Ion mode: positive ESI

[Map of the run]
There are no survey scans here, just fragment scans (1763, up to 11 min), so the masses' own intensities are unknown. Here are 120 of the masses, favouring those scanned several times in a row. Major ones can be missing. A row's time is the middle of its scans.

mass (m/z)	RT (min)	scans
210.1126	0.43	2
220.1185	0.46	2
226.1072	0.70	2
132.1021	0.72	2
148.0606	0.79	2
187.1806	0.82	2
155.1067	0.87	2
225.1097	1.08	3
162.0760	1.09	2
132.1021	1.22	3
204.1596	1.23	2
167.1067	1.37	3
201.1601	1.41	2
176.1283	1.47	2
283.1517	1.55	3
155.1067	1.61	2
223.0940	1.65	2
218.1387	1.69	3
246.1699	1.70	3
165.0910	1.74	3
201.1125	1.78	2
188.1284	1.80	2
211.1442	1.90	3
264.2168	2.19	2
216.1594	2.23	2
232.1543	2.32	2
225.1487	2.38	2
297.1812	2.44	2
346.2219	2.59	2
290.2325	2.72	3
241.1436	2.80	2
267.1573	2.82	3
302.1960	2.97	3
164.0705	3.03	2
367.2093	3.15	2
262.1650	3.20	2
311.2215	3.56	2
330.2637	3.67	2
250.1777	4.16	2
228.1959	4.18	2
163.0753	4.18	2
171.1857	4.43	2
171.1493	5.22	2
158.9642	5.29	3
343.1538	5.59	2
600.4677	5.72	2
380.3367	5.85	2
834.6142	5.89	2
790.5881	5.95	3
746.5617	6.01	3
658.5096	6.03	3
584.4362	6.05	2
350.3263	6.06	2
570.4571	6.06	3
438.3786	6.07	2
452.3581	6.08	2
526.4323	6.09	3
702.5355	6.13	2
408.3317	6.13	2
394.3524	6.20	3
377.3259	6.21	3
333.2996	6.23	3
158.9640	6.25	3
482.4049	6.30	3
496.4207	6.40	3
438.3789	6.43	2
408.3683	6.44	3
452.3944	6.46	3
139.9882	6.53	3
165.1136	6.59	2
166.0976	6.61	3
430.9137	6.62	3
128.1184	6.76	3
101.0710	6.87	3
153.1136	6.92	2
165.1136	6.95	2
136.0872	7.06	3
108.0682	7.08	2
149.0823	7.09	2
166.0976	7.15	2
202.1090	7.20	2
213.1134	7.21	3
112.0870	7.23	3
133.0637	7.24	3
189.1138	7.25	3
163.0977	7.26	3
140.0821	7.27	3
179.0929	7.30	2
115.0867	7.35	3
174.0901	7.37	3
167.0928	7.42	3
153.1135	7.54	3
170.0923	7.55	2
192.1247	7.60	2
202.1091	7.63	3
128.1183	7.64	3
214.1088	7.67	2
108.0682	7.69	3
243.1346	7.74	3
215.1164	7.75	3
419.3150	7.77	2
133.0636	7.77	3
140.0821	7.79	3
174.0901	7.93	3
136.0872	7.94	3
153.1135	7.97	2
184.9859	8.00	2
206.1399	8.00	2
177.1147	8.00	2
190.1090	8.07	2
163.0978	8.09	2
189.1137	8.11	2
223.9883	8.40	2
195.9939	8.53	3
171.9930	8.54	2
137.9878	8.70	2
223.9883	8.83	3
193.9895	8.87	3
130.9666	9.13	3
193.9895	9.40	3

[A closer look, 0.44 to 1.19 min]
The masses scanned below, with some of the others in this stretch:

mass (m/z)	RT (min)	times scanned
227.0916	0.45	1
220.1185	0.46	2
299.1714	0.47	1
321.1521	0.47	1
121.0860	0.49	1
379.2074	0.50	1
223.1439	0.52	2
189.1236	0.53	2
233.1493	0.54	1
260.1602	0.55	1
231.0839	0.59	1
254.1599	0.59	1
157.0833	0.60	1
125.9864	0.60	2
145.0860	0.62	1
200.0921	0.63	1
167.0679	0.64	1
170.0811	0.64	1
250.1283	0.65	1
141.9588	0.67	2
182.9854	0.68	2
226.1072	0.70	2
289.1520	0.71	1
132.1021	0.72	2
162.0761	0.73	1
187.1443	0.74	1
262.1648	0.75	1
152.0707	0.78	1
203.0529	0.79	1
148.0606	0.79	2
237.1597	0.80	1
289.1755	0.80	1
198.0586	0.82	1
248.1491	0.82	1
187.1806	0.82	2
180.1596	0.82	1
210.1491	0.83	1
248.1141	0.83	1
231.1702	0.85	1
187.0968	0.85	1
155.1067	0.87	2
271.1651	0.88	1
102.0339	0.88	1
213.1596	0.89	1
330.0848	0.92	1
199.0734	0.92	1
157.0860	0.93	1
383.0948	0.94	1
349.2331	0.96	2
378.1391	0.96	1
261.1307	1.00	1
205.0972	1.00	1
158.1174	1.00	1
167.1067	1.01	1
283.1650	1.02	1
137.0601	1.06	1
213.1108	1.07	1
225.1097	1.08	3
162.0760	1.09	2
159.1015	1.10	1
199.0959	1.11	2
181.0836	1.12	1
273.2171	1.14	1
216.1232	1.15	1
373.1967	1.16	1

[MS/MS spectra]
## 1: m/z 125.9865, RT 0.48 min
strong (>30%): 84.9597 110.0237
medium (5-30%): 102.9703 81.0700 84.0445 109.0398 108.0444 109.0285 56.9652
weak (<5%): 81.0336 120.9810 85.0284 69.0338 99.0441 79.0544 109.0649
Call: Probably not a sample metabolite as such: calcium adduct ion, CaC3H4NO2+. (p = 0.65)

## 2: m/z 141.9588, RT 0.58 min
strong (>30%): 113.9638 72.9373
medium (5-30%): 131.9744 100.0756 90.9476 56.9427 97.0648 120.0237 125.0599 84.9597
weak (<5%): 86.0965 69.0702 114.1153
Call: Reads as inorganic or metal-containing ion. (p = 0.80)

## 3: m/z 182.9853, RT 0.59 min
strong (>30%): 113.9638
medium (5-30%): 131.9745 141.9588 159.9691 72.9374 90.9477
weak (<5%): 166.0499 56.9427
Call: Reads as inorganic or metal-containing ion. (p = 0.80)

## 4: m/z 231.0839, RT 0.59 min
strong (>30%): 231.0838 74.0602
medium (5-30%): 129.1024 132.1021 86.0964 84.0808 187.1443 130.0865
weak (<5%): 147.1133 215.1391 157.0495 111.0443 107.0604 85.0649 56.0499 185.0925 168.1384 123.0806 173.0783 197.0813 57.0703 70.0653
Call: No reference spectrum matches. No confident formula. Fragments with one fitting formula: 107.0604 C6H7N2+, 85.0649 C5H9O+, 84.0808 C5H10N+, 74.0602 C3H8NO+, 70.0653 C4H8N+, 57.0703 C4H9+, 56.0499 C3H6N+. Often a marker: 84.0808 (lysine or pipecolate immonium); isomers are possible.

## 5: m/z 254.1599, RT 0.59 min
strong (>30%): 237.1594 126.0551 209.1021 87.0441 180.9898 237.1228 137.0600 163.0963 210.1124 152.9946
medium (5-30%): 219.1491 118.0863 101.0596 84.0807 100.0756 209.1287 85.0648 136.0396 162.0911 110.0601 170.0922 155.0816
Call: Tentative composition C10H24NO6+. A better scan would help confirm this. (p = 0.81).
Assigned peaks:
m/z 84.0807 C5H10N+
m/z 85.0648 C5H9O+
m/z 87.0441 C4H7O2+
m/z 100.0756 C5H10NO+
m/z 101.0596 C5H9O2+
m/z 110.0601 C6H8NO+
m/z 118.0863 C5H12NO2+ (C5H12O4 lost)
m/z 126.0551 C6H8NO2+
m/z 137.0600 C8H9O2+
m/z 163.0963 C7H15O4+ (C3H9NO2 lost)
m/z 209.1021 C8H17O6+ (C2H7N lost)

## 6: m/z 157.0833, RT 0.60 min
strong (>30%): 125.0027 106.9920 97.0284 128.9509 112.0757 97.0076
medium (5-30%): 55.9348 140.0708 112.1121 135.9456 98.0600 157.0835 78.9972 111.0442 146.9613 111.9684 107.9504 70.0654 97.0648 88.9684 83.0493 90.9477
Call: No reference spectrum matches. No confident formula. Fragments with one fitting formula: 112.0757 C6H10NO+, 111.0442 C6H7O2+, 98.0600 C5H8NO+, 97.0284 C5H5O2+, 83.0493 C5H7O+.

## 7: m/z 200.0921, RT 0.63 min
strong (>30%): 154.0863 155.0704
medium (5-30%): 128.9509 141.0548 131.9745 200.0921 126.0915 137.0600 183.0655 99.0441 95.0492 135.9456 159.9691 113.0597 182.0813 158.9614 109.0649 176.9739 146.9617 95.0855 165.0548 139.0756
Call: Ion formula C9H14NO4+; adduct and structure open. A better scan would help confirm this. (p = 0.96).
Assigned peaks:
m/z 95.0492 C6H7O+ (C3H7NO3 lost)
m/z 95.0855 C7H11+ (C2H3NO4 lost)
m/z 99.0441 C5H7O2+ (C4H7NO2 lost)
m/z 109.0649 C7H9O+ (C2H5NO3 lost)
m/z 113.0597 C6H9O2+ (C3H5NO2 lost)
m/z 126.0915 C7H12NO+ (C2H2O3 lost)
m/z 137.0600 C8H9O2+ (CH5NO2 lost)
m/z 139.0756 C8H11O2+ (CH3NO2 lost)
m/z 141.0548 C7H9O3+ (C2H5NO lost)
m/z 154.0863 C8H12NO2+ (CH2O2 lost)
m/z 155.0704 C8H11O3+ (CH3NO lost)
m/z 165.0548 C9H9O3+ (H2O + NH3 lost)
m/z 182.0813 C9H12NO3+ (H2O lost)
m/z 183.0655 C9H11O4+ (NH3 lost)
m/z 200.0921 precursor

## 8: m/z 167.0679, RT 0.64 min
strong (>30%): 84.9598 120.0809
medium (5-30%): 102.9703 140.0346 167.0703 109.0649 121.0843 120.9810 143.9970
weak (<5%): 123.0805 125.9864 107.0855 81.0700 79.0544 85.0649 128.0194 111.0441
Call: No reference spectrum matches. No confident formula.

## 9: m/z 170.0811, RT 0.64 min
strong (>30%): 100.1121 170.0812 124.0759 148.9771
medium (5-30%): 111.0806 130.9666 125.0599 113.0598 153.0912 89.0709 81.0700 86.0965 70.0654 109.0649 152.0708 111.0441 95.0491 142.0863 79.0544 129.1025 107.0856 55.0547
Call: Ion formula C8H12NO3+; adduct and structure open. A better scan would help confirm this. (p = 0.97).
Assigned peaks:
m/z 55.0547 C4H7+ (C4H5NO3 lost)
m/z 70.0654 C4H8N+ (C4H4O3 lost)
m/z 79.0544 C6H7+ (C2H5NO3 lost)
m/z 81.0700 C6H9+ (C2H3NO3 lost)
m/z 86.0965 C5H12N+ (C3O3 lost)
m/z 95.0491 C6H7O+ (C2H5NO2 lost)
m/z 109.0649 C7H9O+ (CH3NO2 lost)
m/z 111.0441 C6H7O2+ (C2H5NO lost)
m/z 111.0806 C7H11O+ (CHNO2 lost)
m/z 113.0598 C6H9O2+ (C2H3NO lost)
m/z 124.0759 C7H10NO+ (CH2O2 lost)
m/z 125.0599 C7H9O2+ (CH3NO lost)
m/z 142.0863 C7H12NO2+ (CO lost)
m/z 152.0708 C8H10NO2+ (H2O lost)
m/z 170.0812 precursor

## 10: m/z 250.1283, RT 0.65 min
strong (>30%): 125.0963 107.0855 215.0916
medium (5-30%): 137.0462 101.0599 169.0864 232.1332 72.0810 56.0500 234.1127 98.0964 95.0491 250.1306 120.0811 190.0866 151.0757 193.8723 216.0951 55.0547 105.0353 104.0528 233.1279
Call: Likely formula C10H19NO6 ([M+H]+, ion C10H20NO6+). A better scan would help confirm this. (p = 0.75).
Assigned peaks:
m/z 55.0547 C4H7+ (C6H13NO6 lost)
m/z 56.0500 C3H6N+ (C7H14O6 lost)
m/z 72.0810 C4H10N+ (C6H10O6 lost)
m/z 95.0491 C6H7O+
m/z 98.0964 C6H12N+ (C4H8O6 lost)
m/z 101.0599 C5H9O2+ (C5H11NO4 lost)
m/z 107.0855 C8H11+
m/z 120.0811 C8H10N+
m/z 125.0963 C8H13O+ (C2H7NO5 lost)
m/z 151.0757 C9H11O2+
m/z 169.0864 C9H13O3+
m/z 215.0916 C10H15O5+ (H2O + NH3 lost)
m/z 250.1306 precursor
Chance of each structure for C10H19NO6 [M+H]+:
CCOC1OC(CO)C(O)C(O)C1NC(C)=O, p=0.06
CCCC(=O)NC1C(O)OC(CO)C(O)C1O, p=0.05
none of these, p=0.89

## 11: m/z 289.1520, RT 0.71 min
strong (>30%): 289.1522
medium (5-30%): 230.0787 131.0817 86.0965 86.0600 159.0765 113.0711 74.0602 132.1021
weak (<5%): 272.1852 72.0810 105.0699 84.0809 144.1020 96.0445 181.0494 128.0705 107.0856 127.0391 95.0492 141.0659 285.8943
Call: Tentative composition C14H22N2NaO3+. A better scan would help confirm this. (p = 0.76).
Assigned peaks:
m/z 72.0810 C4H10N+
m/z 74.0602 C3H8NO+
m/z 84.0809 C5H10N+
m/z 86.0600 C4H8NO+
m/z 86.0965 C5H12N+
m/z 95.0492 C6H7O+ (C8H15N2NaO2 lost)
m/z 96.0445 C5H6NO+ (C9H16NNaO2 lost)
m/z 105.0699 C8H9+ (C6H13N2NaO3 lost)
m/z 107.0856 C8H11+ (C6H11N2NaO3 lost)
m/z 113.0711 C5H9N2O+ (C9H13NaO2 lost)
m/z 127.0391 C6H7O3+ (C8H15N2Na lost)
m/z 128.0705 C6H10NO2+ (C8H12NNaO lost)
m/z 131.0817 C5H11N2O2+ (C9H11NaO lost)
m/z 132.1021 C6H14NO2+ (C8H8NNaO lost)
m/z 141.0659 C6H9N2O2+ (C8H13NaO lost)
m/z 144.1020 C7H14NO2+ (C7H8NNaO lost)
m/z 159.0765 C6H11N2O3+ (C8H11Na lost)
m/z 230.0787 C11H13NNaO3+ (C3H9N lost)
m/z 289.1522 precursor
Chance of each structure for C14H22N2O3 [M+Na]+:
practolol, CC(=O)Nc1ccc(OCC(O)CNC(C)C)cc1, p=0.35
none of these, p=0.65

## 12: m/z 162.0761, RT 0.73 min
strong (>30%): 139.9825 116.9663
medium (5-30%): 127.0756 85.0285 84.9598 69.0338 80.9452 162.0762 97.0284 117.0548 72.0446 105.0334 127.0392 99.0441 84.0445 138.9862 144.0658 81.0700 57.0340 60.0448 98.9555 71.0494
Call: Ion formula C6H12NO4+; adduct and structure open. Some main peaks are unassigned, so the spectrum may be mixed.

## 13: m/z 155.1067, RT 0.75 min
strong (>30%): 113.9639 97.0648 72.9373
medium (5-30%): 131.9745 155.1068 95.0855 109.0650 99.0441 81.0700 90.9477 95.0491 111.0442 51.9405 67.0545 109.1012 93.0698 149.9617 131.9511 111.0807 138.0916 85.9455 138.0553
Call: Likely formula C9H14O2 ([M+H]+, ion C9H15O2+).

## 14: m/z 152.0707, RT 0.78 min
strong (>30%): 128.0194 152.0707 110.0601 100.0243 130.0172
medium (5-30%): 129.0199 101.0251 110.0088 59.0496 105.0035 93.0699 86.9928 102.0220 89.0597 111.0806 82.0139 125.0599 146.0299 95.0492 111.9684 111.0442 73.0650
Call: Ion formula C8H10NO2+; adduct and structure open. Some main peaks are unassigned, so the spectrum may be mixed.

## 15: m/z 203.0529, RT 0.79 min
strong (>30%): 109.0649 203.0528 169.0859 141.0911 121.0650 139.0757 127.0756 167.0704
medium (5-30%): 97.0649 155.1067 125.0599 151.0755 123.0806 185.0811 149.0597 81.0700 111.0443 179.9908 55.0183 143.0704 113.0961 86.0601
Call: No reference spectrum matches. No confident formula.

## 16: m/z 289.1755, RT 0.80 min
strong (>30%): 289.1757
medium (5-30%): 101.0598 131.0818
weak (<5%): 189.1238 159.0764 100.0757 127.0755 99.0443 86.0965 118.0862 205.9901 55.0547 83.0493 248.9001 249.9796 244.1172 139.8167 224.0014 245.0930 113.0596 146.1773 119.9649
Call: Likely formula C13H24N2O5 ([M+H]+, ion C13H25N2O5+). (p = 0.82).
Assigned peaks:
m/z 55.0547 C4H7+
m/z 83.0493 C5H7O+
m/z 86.0965 C5H12N+
m/z 99.0443 C5H7O2+ (C8H18N2O3 lost)
m/z 100.0757 C5H10NO+ (C8H15NO4 lost)
m/z 101.0598 C5H9O2+ (C8H16N2O3 lost)
m/z 113.0596 C6H9O2+ (C7H16N2O3 lost)
m/z 118.0862 C5H12NO2+ (C8H13NO3 lost)
m/z 127.0755 C7H11O2+ (C6H14N2O3 lost)
m/z 131.0818 C5H11N2O2+ (C8H14O3 lost)
m/z 159.0764 C6H11N2O3+ (C7H14O2 lost)
m/z 189.1238 C8H17N2O3+ (C5H8O2 lost)
m/z 244.1172 C11H18NO5+ (C2H7N lost)
m/z 289.1757 precursor

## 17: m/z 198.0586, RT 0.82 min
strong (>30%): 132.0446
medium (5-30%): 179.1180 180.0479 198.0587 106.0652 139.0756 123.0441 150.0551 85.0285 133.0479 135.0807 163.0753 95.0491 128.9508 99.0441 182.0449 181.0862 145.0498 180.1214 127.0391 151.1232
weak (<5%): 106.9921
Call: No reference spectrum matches. Ranked ion formulas (unconfirmed): C9H12NO2S+, score 0.66. Under C9H12NO2S+: peaks explained: 180.0479 C9H10NOS+, 150.0551 C8H8NO2+, 139.0756 C8H11O2+, 135.0807 C9H11O+, 132.0446 C8H6NO+, 123.0441 C7H7O2+, 106.0652 C7H8N+, 99.0441 C5H7O2+, 95.0491 C6H7O+, 85.0285 C4H5O2+. Losses from the precursor: H2O to 180.0479, CH4S to 150.0551.

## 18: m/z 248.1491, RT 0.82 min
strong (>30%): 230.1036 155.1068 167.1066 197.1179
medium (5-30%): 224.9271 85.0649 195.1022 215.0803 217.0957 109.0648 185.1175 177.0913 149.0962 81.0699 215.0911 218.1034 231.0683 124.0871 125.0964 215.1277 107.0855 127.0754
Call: Tentative composition C11H22NO5+.

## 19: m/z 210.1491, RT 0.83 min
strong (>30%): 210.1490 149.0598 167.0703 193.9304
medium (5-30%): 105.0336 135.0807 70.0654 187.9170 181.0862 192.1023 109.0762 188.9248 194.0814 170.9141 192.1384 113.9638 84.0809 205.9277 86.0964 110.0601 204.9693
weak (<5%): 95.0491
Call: Tentative composition C12H20NO2+.

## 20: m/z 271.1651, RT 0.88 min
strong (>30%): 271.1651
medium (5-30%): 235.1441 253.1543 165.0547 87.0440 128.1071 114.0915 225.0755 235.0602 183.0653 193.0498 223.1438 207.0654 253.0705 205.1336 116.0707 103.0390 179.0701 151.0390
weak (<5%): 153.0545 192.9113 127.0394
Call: Likely formula C13H22N2O4 ([M+H]+, ion C13H23N2O4+). A better scan would help confirm this. (p = 0.72).
Assigned peaks:
m/z 87.0440 C4H7O2+ (C9H16N2O2 lost)
m/z 103.0390 C4H7O3+ (C9H16N2O lost)
m/z 114.0915 C6H12NO+ (C7H11NO3 lost)
m/z 116.0707 C5H10NO2+ (C8H13NO2 lost)
m/z 127.0394 C6H7O3+ (C7H16N2O lost)
m/z 128.1071 C7H14NO+ (C6H9NO3 lost)
m/z 153.0545 C8H9O3+ (C5H14N2O lost)
m/z 179.0701 C10H11O3+
m/z 183.0653 C9H11O4+ (C4H12N2 lost)
m/z 205.1336 C12H17N2O+
m/z 223.1438 C12H19N2O2+ (CH4O2 lost)
m/z 235.1441 C13H19N2O2+ (2 H2O lost)
m/z 253.1543 C13H21N2O3+ (H2O lost)
m/z 271.1651 precursor

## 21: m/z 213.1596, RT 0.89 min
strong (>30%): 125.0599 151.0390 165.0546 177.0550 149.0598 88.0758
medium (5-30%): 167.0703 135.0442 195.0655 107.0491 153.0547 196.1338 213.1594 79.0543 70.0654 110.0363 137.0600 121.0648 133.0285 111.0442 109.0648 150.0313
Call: Tentative composition C11H21N2O2+. Some main peaks are unassigned, so the spectrum may be mixed.

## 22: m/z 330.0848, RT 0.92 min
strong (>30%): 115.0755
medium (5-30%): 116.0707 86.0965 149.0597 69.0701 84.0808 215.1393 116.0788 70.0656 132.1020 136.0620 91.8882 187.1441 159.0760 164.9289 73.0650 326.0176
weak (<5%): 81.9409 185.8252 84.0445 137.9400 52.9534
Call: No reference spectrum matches. Ranked ion formulas (unconfirmed): C13H17ClN3O5+, score 0.20. Fragments with one fitting formula: 159.0760 C6H11N2O3+, 136.0620 C5H6N5+, 132.1020 C6H14NO2+, 116.0707 C5H10NO2+, 115.0755 C6H11O2+, 86.0965 C5H12N+, 84.0808 C5H10N+, 73.0650 C4H9O+, 70.0656 C4H8N+, 69.0701 C5H9+. Often a marker: 86.0965 (leucine or isoleucine immonium); isomers are possible.

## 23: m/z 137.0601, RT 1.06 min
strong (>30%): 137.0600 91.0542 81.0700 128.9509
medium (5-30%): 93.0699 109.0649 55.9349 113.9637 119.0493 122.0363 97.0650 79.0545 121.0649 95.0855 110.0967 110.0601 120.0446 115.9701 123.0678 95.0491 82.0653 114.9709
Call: Ion formula C8H9O2+; adduct and structure open. (p = 0.99).
Assigned peaks:
m/z 79.0545 C6H7+ (C2H2O2 lost)
m/z 81.0700 C6H9+ (C2O2 lost)
m/z 91.0542 C7H7+ (CH2O2 lost)
m/z 93.0699 C7H9+ (CO2 lost)
m/z 95.0491 C6H7O+ (C2H2O lost)
m/z 109.0649 C7H9O+ (CO lost)
m/z 119.0493 C8H7O+ (H2O lost)
m/z 122.0363 C7H6O2+•
m/z 137.0600 precursor
Chance of each structure for C8H8O2 [M+H]+:
3-(5-Methyl-2-furyl)prop-2-enal, Cc1ccc(C=CC=O)o1, p=0.07
Phenylacetic acid, O=C(O)Cc1ccccc1, p=0.05
none of these, p=0.88

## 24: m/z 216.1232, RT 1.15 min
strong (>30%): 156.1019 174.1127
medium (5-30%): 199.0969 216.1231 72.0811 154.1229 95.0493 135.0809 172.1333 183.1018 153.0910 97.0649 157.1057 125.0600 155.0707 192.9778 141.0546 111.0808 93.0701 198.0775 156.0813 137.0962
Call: Ion formula C10H18NO4+; adduct and structure open. (p = 1.00).
Assigned peaks:
m/z 72.0811 C4H10N+ (C6H8O4 lost)
m/z 93.0701 C7H9+ (C3H9NO4 lost)
m/z 95.0493 C6H7O+ (C4H11NO3 lost)
m/z 97.0649 C6H9O+ (C4H9NO3 lost)
m/z 111.0808 C7H11O+ (C3H7NO3 lost)
m/z 125.0600 C7H9O2+ (C3H9NO2 lost)
m/z 135.0809 C9H11O+
m/z 137.0962 C9H13O+ (CH5NO3 lost)
m/z 141.0546 C7H9O3+ (C3H9NO lost)
m/z 153.0910 C9H13O2+ (CH5NO2 lost)
m/z 154.1229 C9H16NO+ (CH2O3 lost)
m/z 155.0707 C8H11O3+ (C2H7NO lost)
m/z 156.1019 C8H14NO2+ (C2H4O2 lost)
m/z 172.1333 C9H18NO2+ (CO2 lost)
m/z 174.1127 C8H16NO3+ (C2H2O lost)
m/z 199.0969 C10H15O4+ (NH3 lost)
m/z 216.1231 precursor

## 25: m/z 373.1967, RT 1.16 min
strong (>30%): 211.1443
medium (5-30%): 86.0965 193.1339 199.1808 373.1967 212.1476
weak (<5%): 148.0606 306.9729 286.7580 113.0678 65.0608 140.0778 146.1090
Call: Tentative composition C17H29N2O7+. (p = 0.64).
Assigned peaks:
m/z 86.0965 C5H12N+
m/z 193.1339 C11H17N2O+ (C6H12O6 lost)
m/z 199.1808 C11H23N2O+ (C6H6O6 lost)
m/z 211.1443 C11H19N2O2+ (C6H10O5 lost)
m/z 373.1967 precursor

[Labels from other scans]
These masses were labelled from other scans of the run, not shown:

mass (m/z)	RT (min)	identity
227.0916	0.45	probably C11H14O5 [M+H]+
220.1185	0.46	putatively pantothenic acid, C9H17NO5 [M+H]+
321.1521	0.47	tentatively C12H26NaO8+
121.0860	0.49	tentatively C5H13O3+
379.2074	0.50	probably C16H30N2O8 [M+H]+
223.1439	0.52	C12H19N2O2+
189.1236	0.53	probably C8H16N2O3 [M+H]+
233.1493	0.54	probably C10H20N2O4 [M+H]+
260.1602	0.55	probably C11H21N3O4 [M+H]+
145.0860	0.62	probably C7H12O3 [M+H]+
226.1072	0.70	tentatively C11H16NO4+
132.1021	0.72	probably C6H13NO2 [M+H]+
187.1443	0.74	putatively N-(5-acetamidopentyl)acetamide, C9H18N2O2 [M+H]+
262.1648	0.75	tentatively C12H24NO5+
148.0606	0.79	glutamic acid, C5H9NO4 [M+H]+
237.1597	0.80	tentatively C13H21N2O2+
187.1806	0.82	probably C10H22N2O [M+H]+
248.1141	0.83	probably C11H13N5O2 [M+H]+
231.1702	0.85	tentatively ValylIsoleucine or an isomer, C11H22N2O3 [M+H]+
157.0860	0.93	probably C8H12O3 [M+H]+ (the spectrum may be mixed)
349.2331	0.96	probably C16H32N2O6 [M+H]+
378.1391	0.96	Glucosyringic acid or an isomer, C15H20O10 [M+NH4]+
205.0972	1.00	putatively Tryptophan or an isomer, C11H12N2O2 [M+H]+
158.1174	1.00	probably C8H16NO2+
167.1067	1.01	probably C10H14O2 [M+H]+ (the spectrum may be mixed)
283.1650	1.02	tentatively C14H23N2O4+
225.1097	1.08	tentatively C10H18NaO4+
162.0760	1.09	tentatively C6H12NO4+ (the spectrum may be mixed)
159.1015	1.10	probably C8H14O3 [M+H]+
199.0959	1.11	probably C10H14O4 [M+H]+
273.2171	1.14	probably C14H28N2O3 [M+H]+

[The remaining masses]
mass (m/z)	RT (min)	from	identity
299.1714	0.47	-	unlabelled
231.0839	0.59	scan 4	unlabelled
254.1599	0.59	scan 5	tentatively C10H24NO6+
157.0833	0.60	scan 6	unlabelled
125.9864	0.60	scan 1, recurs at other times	probably a calcium adduct ion (perhaps background, or a peak's tail)
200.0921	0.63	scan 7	probably C9H14NO4+
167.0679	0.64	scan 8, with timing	probably [M+Na]+ of the molecule that gives 145.0860 (C7H12O3)
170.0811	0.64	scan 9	probably C8H12NO3+
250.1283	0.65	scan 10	probably C10H19NO6 [M+H]+
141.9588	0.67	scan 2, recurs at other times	probably an inorganic or metal-containing ion (perhaps background, or a peak's tail)
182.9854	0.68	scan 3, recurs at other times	probably an inorganic or metal-containing ion (perhaps background, or a peak's tail)
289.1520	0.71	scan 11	tentatively C14H22N2NaO3+
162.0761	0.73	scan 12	probably C6H12NO4+ (the spectrum may be mixed)
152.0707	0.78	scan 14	probably C8H10NO2+ (the spectrum may be mixed)
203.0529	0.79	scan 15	unlabelled
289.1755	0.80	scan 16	probably C13H24N2O5 [M+H]+
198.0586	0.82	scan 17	unlabelled
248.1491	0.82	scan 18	tentatively C11H22NO5+
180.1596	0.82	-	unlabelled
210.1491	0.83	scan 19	tentatively C12H20NO2+
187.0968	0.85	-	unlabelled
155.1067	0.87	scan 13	probably C9H14O2 [M+H]+
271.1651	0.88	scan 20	probably C13H22N2O4 [M+H]+
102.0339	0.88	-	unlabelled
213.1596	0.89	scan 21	tentatively C11H21N2O2+ (the spectrum may be mixed)
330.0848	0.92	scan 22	unlabelled
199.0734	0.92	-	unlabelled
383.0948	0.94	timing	probably [M+Na]+ of the molecule that gives 378.1391 (Glucosyringic acid or an isomer)
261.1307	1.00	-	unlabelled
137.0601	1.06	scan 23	C8H9O2+
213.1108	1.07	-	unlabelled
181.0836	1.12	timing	probably [M+Na]+ of the molecule that gives 159.1015 (C8H14O3)
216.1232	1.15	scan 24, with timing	probably [M+NH4]+ of the molecule that gives 199.0959 (C10H14O4)
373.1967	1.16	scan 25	tentatively C17H29N2O7+

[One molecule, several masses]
- At 0.62 min, 2 masses probably come from one molecule, C7H12O3: 145.0860 [M+H]+ and 167.0679 [M+Na]+.
- At 0.96 min, 2 masses probably come from one molecule, Glucosyringic acid or an isomer (C15H20O10): 378.1391 [M+NH4]+ and 383.0948 [M+Na]+.
- At 1.10 min, 2 masses probably come from one molecule, C8H14O3: 159.1015 [M+H]+ and 181.0836 [M+Na]+.
- At 1.11 min, 2 masses probably come from one molecule, C10H14O4: 199.0959 [M+H]+ and 216.1232 [M+NH4]+.